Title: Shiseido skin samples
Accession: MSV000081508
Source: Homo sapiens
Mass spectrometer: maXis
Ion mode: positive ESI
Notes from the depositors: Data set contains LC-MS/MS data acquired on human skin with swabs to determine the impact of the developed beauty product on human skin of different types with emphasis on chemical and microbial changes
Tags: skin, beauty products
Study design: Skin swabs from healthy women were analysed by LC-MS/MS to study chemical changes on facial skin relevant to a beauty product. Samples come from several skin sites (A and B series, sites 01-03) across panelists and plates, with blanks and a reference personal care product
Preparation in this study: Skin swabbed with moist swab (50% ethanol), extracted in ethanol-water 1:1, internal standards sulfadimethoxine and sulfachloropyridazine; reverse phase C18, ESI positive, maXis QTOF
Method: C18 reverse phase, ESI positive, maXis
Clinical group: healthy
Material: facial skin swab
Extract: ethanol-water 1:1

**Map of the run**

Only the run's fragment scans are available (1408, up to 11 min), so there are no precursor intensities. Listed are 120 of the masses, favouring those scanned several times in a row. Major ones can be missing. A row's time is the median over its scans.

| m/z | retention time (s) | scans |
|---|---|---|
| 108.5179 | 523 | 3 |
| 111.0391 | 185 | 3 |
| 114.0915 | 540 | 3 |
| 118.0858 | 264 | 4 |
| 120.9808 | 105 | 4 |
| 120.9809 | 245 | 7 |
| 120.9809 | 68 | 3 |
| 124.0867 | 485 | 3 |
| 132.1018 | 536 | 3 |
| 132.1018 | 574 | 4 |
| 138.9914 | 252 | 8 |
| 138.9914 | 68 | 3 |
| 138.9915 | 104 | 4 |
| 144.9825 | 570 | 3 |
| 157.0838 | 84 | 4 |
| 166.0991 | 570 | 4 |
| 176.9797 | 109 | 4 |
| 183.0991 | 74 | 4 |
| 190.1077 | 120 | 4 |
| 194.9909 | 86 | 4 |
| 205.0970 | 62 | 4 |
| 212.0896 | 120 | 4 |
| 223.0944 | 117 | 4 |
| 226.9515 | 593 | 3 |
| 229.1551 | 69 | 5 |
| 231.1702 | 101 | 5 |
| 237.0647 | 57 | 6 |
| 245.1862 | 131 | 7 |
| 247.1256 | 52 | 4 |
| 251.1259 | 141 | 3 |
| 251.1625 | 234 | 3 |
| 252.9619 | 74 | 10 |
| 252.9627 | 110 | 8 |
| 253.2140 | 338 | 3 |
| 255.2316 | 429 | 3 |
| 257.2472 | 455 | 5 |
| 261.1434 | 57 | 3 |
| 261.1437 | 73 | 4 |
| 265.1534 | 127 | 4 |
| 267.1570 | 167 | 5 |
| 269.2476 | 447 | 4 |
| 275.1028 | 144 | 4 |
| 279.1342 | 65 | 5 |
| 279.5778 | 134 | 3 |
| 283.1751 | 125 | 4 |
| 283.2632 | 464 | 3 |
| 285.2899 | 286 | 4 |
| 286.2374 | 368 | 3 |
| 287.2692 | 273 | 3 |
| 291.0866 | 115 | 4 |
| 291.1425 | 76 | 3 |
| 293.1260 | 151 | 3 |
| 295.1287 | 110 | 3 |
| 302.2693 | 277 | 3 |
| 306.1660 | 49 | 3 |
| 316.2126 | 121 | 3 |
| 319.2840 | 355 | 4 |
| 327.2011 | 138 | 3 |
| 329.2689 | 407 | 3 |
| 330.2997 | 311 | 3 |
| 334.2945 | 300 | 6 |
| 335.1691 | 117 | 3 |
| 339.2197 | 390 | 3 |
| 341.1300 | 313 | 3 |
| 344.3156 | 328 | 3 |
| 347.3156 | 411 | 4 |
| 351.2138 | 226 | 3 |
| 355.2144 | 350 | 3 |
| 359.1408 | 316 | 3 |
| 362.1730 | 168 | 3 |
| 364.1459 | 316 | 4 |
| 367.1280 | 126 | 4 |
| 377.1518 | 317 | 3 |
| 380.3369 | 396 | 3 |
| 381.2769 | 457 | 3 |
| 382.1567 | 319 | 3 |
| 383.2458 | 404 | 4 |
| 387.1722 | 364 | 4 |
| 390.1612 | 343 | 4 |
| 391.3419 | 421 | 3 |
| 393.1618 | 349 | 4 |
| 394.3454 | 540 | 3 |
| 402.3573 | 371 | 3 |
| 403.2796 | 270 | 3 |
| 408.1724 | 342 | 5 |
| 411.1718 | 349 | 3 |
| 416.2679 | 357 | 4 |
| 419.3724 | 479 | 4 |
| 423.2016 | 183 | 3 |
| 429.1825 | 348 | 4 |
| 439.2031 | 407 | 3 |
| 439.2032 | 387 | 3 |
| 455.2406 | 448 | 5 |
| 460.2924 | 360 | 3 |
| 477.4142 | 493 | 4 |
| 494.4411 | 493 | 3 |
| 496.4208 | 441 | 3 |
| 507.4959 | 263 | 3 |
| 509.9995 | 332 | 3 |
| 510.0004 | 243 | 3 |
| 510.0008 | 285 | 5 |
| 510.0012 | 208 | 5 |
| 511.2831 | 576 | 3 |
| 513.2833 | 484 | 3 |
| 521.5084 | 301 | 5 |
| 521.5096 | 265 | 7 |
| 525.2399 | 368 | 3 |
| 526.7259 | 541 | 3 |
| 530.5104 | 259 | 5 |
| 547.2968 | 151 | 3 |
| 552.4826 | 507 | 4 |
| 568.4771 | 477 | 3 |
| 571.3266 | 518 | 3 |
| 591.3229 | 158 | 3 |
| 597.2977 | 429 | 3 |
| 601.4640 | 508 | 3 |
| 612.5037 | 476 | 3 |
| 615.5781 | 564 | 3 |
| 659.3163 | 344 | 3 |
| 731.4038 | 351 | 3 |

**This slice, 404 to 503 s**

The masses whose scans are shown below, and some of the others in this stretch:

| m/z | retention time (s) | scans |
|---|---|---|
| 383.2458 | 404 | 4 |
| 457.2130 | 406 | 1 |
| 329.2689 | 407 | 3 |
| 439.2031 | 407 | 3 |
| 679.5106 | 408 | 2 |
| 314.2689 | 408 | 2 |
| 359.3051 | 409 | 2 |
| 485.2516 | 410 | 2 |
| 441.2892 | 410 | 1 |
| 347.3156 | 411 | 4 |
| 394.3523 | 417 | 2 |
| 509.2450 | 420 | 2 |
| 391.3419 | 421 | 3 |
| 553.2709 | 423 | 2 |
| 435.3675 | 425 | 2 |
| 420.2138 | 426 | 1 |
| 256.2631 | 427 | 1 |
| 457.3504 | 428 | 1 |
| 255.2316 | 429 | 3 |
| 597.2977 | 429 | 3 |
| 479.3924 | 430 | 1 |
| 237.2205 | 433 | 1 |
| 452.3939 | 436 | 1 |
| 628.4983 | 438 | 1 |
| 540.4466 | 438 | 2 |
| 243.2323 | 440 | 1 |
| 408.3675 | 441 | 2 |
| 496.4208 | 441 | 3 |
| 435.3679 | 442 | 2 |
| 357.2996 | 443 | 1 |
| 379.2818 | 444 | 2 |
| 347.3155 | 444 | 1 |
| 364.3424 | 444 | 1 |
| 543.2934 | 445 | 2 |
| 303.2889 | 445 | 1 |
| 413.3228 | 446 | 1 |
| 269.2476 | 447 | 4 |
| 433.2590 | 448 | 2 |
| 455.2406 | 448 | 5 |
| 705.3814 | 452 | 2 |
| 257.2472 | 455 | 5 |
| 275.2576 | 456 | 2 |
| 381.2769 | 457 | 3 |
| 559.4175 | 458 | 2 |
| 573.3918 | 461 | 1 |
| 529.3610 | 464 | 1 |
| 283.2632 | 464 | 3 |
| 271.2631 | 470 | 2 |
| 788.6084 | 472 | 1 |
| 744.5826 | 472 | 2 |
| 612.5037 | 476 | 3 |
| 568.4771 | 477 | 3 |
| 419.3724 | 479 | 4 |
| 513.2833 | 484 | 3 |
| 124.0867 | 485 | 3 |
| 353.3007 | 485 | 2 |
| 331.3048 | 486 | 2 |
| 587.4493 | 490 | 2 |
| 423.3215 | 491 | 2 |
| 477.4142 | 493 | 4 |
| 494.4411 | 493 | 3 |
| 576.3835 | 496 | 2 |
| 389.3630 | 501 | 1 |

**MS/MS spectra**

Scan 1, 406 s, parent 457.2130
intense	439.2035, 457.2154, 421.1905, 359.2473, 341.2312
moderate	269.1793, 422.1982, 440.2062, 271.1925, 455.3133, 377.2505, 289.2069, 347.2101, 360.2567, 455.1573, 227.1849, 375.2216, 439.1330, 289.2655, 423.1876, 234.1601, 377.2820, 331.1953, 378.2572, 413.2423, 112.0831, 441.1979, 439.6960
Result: Mass differences fit H2O to 439.2035, 2 H2O to 421.1905. Formula: undetermined. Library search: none.

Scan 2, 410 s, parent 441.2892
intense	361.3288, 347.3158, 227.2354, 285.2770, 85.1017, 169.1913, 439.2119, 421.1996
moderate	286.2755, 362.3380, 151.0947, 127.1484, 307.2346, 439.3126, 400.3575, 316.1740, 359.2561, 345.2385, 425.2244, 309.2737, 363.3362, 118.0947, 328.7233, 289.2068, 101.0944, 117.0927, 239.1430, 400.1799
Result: Ion formula probably C21H45O7S+. Confidence 0.58.
Structure candidates for C21H44O7S [M+H]+, most likely first:
- 2-[2-(2-pentadecoxyethoxy)ethoxy]ethyl hydrogen sulfate, CCCCCCCCCCCCCCCOCCOCCOCCOS(=O)(=O)O 20%
- CCCCCCCCCCCCOCC(C)OCC(C)OCC(C)OS(=O)(=O)O 19%
- something else 61%
Peaks:
- 85.1017 C6H13+
- 101.0944 C6H13O+
- 117.0927 C6H13O2+
- 127.1484 C9H19+
- 151.0947 C6H15O4+
- 227.2354 C15H31O+
- 285.2770 C18H37O2+
- 347.3158 C20H43O4+ loss of CH2O3S
- 361.3288 C21H45O4+ loss of SO3

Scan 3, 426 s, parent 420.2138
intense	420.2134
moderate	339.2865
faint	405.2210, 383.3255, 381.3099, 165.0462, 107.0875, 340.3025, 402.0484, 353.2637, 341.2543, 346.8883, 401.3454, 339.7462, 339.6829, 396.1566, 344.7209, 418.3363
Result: Ion formula probably C24H31NNaO4+. This ion alone may not settle the call.

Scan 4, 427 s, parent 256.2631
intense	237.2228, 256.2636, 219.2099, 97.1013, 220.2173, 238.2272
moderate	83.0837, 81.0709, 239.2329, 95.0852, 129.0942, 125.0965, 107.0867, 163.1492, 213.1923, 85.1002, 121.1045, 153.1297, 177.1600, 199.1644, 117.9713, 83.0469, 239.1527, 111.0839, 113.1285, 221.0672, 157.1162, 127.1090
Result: Ion formula probably C16H34NO+. This scan alone may not settle the call.

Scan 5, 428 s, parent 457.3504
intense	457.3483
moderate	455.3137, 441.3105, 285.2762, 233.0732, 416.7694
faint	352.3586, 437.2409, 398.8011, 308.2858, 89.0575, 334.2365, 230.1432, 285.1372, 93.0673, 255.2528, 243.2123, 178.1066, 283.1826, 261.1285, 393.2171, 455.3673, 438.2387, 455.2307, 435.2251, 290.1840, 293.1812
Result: Ion formula probably C24H50NaO6+. This ion alone may not settle the call.

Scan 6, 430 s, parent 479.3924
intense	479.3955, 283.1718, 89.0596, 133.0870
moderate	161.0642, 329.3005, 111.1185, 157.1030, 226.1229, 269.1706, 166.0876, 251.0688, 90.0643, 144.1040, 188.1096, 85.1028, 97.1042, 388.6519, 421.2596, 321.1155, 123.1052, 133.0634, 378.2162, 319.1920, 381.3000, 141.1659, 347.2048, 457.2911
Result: Ion formula probably C26H55O7+. This scan alone may not settle the call.

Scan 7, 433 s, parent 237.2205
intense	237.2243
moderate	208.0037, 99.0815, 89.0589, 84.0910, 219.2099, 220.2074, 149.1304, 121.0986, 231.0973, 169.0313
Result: Composition C16H29O+; not identified further. This scan alone may not settle the call.

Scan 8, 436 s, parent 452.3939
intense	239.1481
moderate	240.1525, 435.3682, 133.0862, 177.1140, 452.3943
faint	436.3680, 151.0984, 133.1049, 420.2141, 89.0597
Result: Tentatively CCCCCCCCCCCCCCOCCOCCOCCOCCOCCO or a related isomer (C24H50O6, [M+NH4]+). Confidence 0.50. Class: Organooxygen compounds.
Structure candidates for C24H50O6 [M+NH4]+, most likely first:
- CCCCCCCCCCCCCCOCCOCCOCCOCCOCCO 43%
- CCCCCCCCCCCCC(C)OCCOCCOCCOCCOCCO (in silico) 5%
- something else 52%
Peaks:
- 239.1481 C10H23O6+
- 435.3682 C24H51O6+ loss of NH3
- 436.3680 C23H50NO6+ loss of CH4
- 452.3943 precursor

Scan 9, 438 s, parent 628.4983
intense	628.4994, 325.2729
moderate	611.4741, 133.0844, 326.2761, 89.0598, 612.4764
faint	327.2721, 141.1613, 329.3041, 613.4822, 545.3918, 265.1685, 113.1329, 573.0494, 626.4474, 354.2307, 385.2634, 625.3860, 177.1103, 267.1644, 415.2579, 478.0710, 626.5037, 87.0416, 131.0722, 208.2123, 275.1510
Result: [M+NH4]+ of C32H66O10; probably CCCCCCCCCCCCCCOCCOCCOCCOCCOCCOCCOCCOCCOCCO or a near isomer. Confidence 0.71.
Peaks:
- 89.0598 C4H9O2+
- 113.1329 C8H17+
- 131.0722 C6H11O3+
- 133.0844 C6H13O3+
- 177.1103 C8H17O4+
- 275.1510 C13H23O6+
- 325.2729 C20H37O3+
- 327.2721 C23H35O+
- 329.3041 C20H41O3+
- 415.2579 C18H39O10+
- 611.4741 C32H67O10+ loss of NH3
- 628.4994 precursor

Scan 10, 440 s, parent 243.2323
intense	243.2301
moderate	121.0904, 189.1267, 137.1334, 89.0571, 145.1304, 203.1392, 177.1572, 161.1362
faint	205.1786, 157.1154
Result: Ion formula probably C15H31O2+. This scan alone may not settle the call.

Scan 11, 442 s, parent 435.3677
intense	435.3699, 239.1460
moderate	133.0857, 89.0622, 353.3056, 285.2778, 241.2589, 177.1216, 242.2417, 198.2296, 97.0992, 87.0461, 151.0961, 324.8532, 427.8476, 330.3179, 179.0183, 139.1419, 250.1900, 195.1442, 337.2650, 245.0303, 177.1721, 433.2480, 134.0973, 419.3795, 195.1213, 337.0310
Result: Ion formula probably C24H51O6+.

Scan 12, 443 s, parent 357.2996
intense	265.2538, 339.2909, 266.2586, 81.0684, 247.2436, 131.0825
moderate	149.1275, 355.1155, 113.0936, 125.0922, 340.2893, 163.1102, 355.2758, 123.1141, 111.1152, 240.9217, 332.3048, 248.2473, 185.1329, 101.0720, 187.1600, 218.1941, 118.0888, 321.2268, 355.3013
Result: Ion C21H41O4+, likely [M+H]+ of C21H40O4; structure open. Confidence 0.84.
Peaks:
- 81.0684 C6H9+
- 111.1152 C8H15+
- 163.1102 C11H15O+
- 185.1329 C14H17+
- 247.2436 C18H31+
- 265.2538 C18H33O+ loss of C3H8O3
- 339.2909 C21H39O3+ loss of H2O

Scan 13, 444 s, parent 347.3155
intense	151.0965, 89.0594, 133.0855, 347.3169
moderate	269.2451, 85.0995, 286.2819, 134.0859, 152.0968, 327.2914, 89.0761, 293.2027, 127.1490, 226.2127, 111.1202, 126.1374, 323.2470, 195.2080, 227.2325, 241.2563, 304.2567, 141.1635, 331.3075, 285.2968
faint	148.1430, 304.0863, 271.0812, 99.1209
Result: Ion C20H43O4+, likely [M+H]+ of C20H42O4; structure open. Confidence 0.89. Class: Organooxygen compounds.
Structure candidates for C20H42O4 [M+H]+, most likely first:
- 2-[2-(2-tetradecoxyethoxy)ethoxy]ethanol, CCCCCCCCCCCCCCOCCOCCOCCO 47%
- 1-[2-[2-(2-hexoxyethoxy)ethoxy]ethoxy]octane, CCCCCCCCOCCOCCOCCOCCCCCC 3%
- something else 50%
Peaks:
- 85.0995 C6H13+
- 127.1490 C9H19+
- 141.1635 C10H21+
- 151.0965 C6H15O4+
- 269.2451 C17H33O2+
- 347.3169 precursor

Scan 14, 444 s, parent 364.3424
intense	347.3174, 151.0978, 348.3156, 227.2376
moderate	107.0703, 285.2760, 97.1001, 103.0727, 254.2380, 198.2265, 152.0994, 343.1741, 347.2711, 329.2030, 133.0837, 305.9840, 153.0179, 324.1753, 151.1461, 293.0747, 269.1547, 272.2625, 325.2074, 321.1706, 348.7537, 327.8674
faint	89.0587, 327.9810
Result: Elutes with scan 13, and the two masses fit one molecule, C20H42O4, as [M+H]+ there and [M+NH4]+ here. That would make the ion C20H46NO4+.
Peaks:
- 97.1001 C7H13+
- 107.0703 C4H11O3+
- 151.0978 C6H15O4+
- 285.2760 C18H37O2+
- 347.3174 C20H43O4+ loss of NH3

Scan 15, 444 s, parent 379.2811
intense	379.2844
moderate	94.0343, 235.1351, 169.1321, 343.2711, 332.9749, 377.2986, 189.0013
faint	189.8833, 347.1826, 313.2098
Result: Elutes with scan 12, and the two masses fit one molecule, C21H40O4, as [M+H]+ there and [M+Na]+ here. The ion is then C21H40NaO4+.

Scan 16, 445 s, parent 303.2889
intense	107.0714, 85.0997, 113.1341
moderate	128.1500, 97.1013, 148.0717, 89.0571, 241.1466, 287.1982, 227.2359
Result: Low-mass fragments fit 113.1341 C8H17+, 97.1013 C7H13+, 85.0997 C6H13+. Candidate ion formulas, none certain: C18H39O3+ 0.47. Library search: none.

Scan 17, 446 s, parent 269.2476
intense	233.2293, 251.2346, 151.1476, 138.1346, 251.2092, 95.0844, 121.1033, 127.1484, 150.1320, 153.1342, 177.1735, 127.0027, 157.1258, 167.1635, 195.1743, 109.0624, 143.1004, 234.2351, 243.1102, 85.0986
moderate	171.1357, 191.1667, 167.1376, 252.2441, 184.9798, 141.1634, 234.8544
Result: Ion C17H33O2+, likely [M+H]+ of C17H32O2; structure open. Some main peaks are unassigned, so the spectrum may be mixed.

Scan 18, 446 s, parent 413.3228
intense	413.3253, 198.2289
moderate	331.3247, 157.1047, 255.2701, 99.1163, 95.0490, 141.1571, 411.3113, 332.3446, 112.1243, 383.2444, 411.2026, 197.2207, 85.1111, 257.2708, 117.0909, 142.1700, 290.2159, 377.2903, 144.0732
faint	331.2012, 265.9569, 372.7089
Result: Ion formula probably C22H46NaO5+. This ion alone may not settle the call.

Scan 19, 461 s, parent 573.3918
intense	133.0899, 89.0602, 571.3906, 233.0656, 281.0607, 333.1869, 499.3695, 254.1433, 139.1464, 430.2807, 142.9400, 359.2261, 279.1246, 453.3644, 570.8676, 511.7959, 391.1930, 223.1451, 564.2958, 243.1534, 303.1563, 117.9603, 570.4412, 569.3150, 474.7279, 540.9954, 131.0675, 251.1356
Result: Low-mass fragments fit 139.1464 C10H19+, 89.0602 C4H9O2+. Possible markers: 89.0602 (polyethylene glycol unit). Formula: undetermined. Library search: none.

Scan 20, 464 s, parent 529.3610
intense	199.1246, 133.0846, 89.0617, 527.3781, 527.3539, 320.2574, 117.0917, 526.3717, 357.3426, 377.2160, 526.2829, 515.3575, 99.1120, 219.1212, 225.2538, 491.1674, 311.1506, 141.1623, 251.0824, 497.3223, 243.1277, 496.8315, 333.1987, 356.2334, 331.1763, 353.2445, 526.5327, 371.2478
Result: Low-mass fragments fit 141.1623 C10H21+, 89.0617 C4H9O2+. Possible markers: 89.0617 (polyethylene glycol unit). Formula: undetermined. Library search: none.

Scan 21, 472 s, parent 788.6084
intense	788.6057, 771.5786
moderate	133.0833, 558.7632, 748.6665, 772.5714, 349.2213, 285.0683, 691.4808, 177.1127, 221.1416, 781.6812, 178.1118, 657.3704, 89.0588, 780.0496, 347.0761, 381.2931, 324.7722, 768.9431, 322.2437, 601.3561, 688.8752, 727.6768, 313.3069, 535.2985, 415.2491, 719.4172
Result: Mass differences fit NH3 to 771.5786. Low-mass fragments fit 89.0588 C4H9O2+. Possible markers: 89.0588 (polyethylene glycol unit). Formula: undetermined. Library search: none.

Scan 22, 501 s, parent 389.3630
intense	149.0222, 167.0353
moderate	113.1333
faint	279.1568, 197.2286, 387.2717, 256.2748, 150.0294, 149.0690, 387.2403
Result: Ion formula probably C23H49O4+.

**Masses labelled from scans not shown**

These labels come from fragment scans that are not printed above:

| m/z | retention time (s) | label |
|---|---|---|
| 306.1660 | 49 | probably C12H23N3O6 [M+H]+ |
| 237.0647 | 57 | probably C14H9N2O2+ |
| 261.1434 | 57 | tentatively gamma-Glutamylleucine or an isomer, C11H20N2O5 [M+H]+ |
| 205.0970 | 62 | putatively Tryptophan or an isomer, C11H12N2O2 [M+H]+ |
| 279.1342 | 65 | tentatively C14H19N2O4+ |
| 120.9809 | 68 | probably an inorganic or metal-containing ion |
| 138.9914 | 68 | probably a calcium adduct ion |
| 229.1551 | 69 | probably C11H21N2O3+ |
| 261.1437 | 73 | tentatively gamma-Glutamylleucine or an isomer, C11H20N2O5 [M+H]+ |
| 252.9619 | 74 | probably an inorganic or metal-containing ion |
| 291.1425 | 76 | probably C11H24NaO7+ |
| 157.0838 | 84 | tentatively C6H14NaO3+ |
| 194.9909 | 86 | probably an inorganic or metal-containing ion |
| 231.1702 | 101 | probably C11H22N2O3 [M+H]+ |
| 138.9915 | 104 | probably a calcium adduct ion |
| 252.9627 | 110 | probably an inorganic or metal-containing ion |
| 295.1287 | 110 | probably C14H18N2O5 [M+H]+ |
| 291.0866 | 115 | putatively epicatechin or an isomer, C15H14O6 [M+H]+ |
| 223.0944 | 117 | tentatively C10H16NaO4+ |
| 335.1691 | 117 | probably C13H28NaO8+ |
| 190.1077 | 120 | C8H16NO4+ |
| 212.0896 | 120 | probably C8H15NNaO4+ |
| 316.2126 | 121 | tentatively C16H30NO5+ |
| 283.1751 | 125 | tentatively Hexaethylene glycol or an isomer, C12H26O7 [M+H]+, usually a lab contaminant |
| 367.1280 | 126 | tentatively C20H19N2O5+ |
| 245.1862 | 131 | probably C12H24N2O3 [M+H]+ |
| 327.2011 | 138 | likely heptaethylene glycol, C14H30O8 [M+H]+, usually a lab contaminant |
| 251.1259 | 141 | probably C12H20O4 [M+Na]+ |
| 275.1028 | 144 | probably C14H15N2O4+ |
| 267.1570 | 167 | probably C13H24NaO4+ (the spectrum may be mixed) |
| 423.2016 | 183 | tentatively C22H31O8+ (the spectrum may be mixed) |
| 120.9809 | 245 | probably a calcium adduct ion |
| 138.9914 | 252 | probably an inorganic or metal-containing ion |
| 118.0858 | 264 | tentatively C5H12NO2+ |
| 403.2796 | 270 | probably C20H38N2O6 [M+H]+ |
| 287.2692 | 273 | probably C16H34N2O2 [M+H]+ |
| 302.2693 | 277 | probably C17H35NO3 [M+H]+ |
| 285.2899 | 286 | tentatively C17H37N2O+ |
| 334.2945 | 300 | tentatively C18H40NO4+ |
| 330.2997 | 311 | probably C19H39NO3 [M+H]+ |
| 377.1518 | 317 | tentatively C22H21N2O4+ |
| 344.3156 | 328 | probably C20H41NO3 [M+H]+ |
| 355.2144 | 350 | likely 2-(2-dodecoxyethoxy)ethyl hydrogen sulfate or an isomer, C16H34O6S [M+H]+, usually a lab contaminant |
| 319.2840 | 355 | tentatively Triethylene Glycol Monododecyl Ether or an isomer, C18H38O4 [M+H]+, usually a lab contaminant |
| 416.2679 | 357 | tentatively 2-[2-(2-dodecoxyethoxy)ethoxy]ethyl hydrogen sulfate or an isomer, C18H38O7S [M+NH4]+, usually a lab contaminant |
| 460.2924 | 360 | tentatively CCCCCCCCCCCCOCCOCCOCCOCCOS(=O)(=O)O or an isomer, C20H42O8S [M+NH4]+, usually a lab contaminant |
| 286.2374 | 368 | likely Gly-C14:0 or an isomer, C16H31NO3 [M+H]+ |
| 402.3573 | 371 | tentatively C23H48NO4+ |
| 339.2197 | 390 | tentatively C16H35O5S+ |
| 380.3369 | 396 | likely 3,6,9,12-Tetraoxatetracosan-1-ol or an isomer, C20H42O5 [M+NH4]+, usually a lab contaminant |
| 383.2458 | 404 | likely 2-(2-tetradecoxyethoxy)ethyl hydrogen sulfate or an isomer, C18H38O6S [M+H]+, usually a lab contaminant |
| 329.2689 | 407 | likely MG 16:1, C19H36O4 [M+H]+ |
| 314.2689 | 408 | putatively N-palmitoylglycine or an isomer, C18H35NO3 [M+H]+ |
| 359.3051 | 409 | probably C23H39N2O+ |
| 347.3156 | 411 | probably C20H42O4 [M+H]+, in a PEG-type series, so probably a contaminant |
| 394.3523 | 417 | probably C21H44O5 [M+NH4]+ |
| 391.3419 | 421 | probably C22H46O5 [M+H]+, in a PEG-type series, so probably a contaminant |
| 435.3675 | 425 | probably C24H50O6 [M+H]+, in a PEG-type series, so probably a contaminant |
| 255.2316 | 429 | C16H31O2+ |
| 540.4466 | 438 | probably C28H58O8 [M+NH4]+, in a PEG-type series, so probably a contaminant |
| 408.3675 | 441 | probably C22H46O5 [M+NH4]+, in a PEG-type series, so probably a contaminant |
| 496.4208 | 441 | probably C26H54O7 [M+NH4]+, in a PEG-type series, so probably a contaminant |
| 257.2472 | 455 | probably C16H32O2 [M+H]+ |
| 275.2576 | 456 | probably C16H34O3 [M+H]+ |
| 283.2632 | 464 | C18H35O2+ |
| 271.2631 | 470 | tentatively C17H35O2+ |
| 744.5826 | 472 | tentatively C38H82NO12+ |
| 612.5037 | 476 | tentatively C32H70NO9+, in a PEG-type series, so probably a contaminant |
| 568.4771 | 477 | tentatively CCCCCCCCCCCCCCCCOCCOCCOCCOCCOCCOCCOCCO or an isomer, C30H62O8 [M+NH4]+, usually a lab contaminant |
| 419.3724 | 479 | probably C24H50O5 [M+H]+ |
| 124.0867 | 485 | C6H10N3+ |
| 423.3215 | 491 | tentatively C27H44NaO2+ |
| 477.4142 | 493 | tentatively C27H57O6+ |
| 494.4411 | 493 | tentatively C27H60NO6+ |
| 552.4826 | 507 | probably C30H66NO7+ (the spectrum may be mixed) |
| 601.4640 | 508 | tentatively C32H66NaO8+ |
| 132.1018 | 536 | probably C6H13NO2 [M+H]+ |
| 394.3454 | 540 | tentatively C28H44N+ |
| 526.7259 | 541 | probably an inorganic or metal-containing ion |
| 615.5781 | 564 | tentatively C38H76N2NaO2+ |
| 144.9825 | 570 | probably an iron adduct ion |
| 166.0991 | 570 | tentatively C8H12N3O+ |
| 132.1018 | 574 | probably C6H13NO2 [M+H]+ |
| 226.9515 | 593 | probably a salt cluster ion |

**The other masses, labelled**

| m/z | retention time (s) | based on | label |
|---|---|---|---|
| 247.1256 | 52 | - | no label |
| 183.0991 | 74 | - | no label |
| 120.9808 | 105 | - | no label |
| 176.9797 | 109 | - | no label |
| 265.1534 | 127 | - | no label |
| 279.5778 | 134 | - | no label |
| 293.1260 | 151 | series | probably a PEG-type polymer or detergent, in a series with steps of C2H4O |
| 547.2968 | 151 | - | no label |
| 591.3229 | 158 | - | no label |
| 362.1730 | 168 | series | probably a PEG-type polymer or detergent, in a series with steps of C2H4O |
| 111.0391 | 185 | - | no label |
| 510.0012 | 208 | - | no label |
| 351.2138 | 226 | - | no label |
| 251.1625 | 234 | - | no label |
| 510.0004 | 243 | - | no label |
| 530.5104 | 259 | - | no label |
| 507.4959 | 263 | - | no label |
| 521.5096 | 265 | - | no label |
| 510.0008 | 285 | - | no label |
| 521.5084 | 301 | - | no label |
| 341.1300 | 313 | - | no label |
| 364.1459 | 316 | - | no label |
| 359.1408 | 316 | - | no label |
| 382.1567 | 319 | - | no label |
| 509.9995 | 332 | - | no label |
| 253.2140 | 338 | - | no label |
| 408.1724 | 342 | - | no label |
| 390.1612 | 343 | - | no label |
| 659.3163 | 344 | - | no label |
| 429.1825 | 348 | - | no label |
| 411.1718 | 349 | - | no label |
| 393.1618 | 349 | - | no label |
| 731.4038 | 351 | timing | probably [2M+Na]+ of the molecule that gives 355.2144 (likely 2-(2-dodecoxyethoxy)ethyl hydrogen sulfate or an isomer), usually a lab contaminant |
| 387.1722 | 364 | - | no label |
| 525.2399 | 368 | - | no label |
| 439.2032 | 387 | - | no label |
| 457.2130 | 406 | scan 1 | no label |
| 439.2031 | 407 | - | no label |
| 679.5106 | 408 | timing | probably [2M+Na]+ of the molecule that gives 329.2689 (likely MG 16:1) |
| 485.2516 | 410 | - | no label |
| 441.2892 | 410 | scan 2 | tentatively C21H45O7S+ |
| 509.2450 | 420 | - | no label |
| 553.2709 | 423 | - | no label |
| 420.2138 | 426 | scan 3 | tentatively C24H31NNaO4+ |
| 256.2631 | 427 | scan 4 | tentatively C16H34NO+ |
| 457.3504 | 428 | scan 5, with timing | probably [M+Na]+ of the molecule that gives 435.3675 (C24H50O6), in a PEG-type series, so probably a contaminant |
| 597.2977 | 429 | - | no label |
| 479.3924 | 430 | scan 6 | tentatively C26H55O7+, in a PEG-type series, so probably a contaminant |
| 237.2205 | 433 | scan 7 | probably C16H29O+ |
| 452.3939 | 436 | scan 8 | tentatively CCCCCCCCCCCCCCOCCOCCOCCOCCOCCO or an isomer, C24H50O6 [M+NH4]+, usually a lab contaminant |
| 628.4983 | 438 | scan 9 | likely CCCCCCCCCCCCCCOCCOCCOCCOCCOCCOCCOCCOCCOCCO or an isomer, C32H66O10 [M+NH4]+, usually a lab contaminant |
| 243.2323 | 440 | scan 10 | tentatively C15H31O2+ |
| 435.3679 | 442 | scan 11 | tentatively C24H51O6+, in a PEG-type series, so probably a contaminant |
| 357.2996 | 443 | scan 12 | probably C21H40O4 [M+H]+ |
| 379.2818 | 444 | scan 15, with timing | probably [M+Na]+ of the molecule that gives 357.2996 (C21H40O4) |
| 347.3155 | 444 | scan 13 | probably C20H42O4 [M+H]+, in a PEG-type series, so probably a contaminant |
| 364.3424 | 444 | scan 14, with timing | probably [M+NH4]+ of the molecule that gives 347.3155 (C20H42O4), in a PEG-type series, so probably a contaminant |
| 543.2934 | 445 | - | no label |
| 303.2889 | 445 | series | probably a PEG-type polymer or detergent, in a series with steps of C2H4O |
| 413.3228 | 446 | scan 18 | tentatively C22H46NaO5+ |
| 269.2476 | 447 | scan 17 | probably C17H32O2 [M+H]+ (the spectrum may be mixed) |
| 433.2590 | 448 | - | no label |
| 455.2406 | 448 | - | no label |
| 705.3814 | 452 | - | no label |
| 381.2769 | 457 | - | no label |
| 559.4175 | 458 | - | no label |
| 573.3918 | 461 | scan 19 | no label |
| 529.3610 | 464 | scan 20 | no label |
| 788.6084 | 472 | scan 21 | no label |
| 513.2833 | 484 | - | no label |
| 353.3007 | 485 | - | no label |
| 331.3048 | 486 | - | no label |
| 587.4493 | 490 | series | probably a PEG-type polymer or detergent, in a series with steps of C2H4O |
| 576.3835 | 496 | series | probably a PEG-type polymer or detergent, in a series with steps of C2H4O |
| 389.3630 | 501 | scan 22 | tentatively C23H49O4+ |
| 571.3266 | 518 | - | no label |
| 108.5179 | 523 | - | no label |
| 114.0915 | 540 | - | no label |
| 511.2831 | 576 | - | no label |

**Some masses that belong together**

- At 350 s, 2 masses probably come from one molecule, likely 2-(2-dodecoxyethoxy)ethyl hydrogen sulfate or an isomer (C16H34O6S), usually a lab contaminant: 355.2144 [M+H]+ and 731.4038 [2M+Na]+.
- At 407 s, 2 masses probably come from one molecule, likely MG 16:1 (C19H36O4): 329.2689 [M+H]+ and 679.5106 [2M+Na]+.
- At 425 s, 2 masses probably come from one molecule, C24H50O6, in a PEG-type series, so probably a contaminant: 435.3675 [M+H]+ and 457.3504 [M+Na]+.
- At 443 s, 2 masses probably come from one molecule, C21H40O4: 357.2996 [M+H]+ and 379.2818 [M+Na]+.
- At 444 s, 2 masses probably come from one molecule, C20H42O4, in a PEG-type series, so probably a contaminant: 347.3155 [M+H]+ and 364.3424 [M+NH4]+.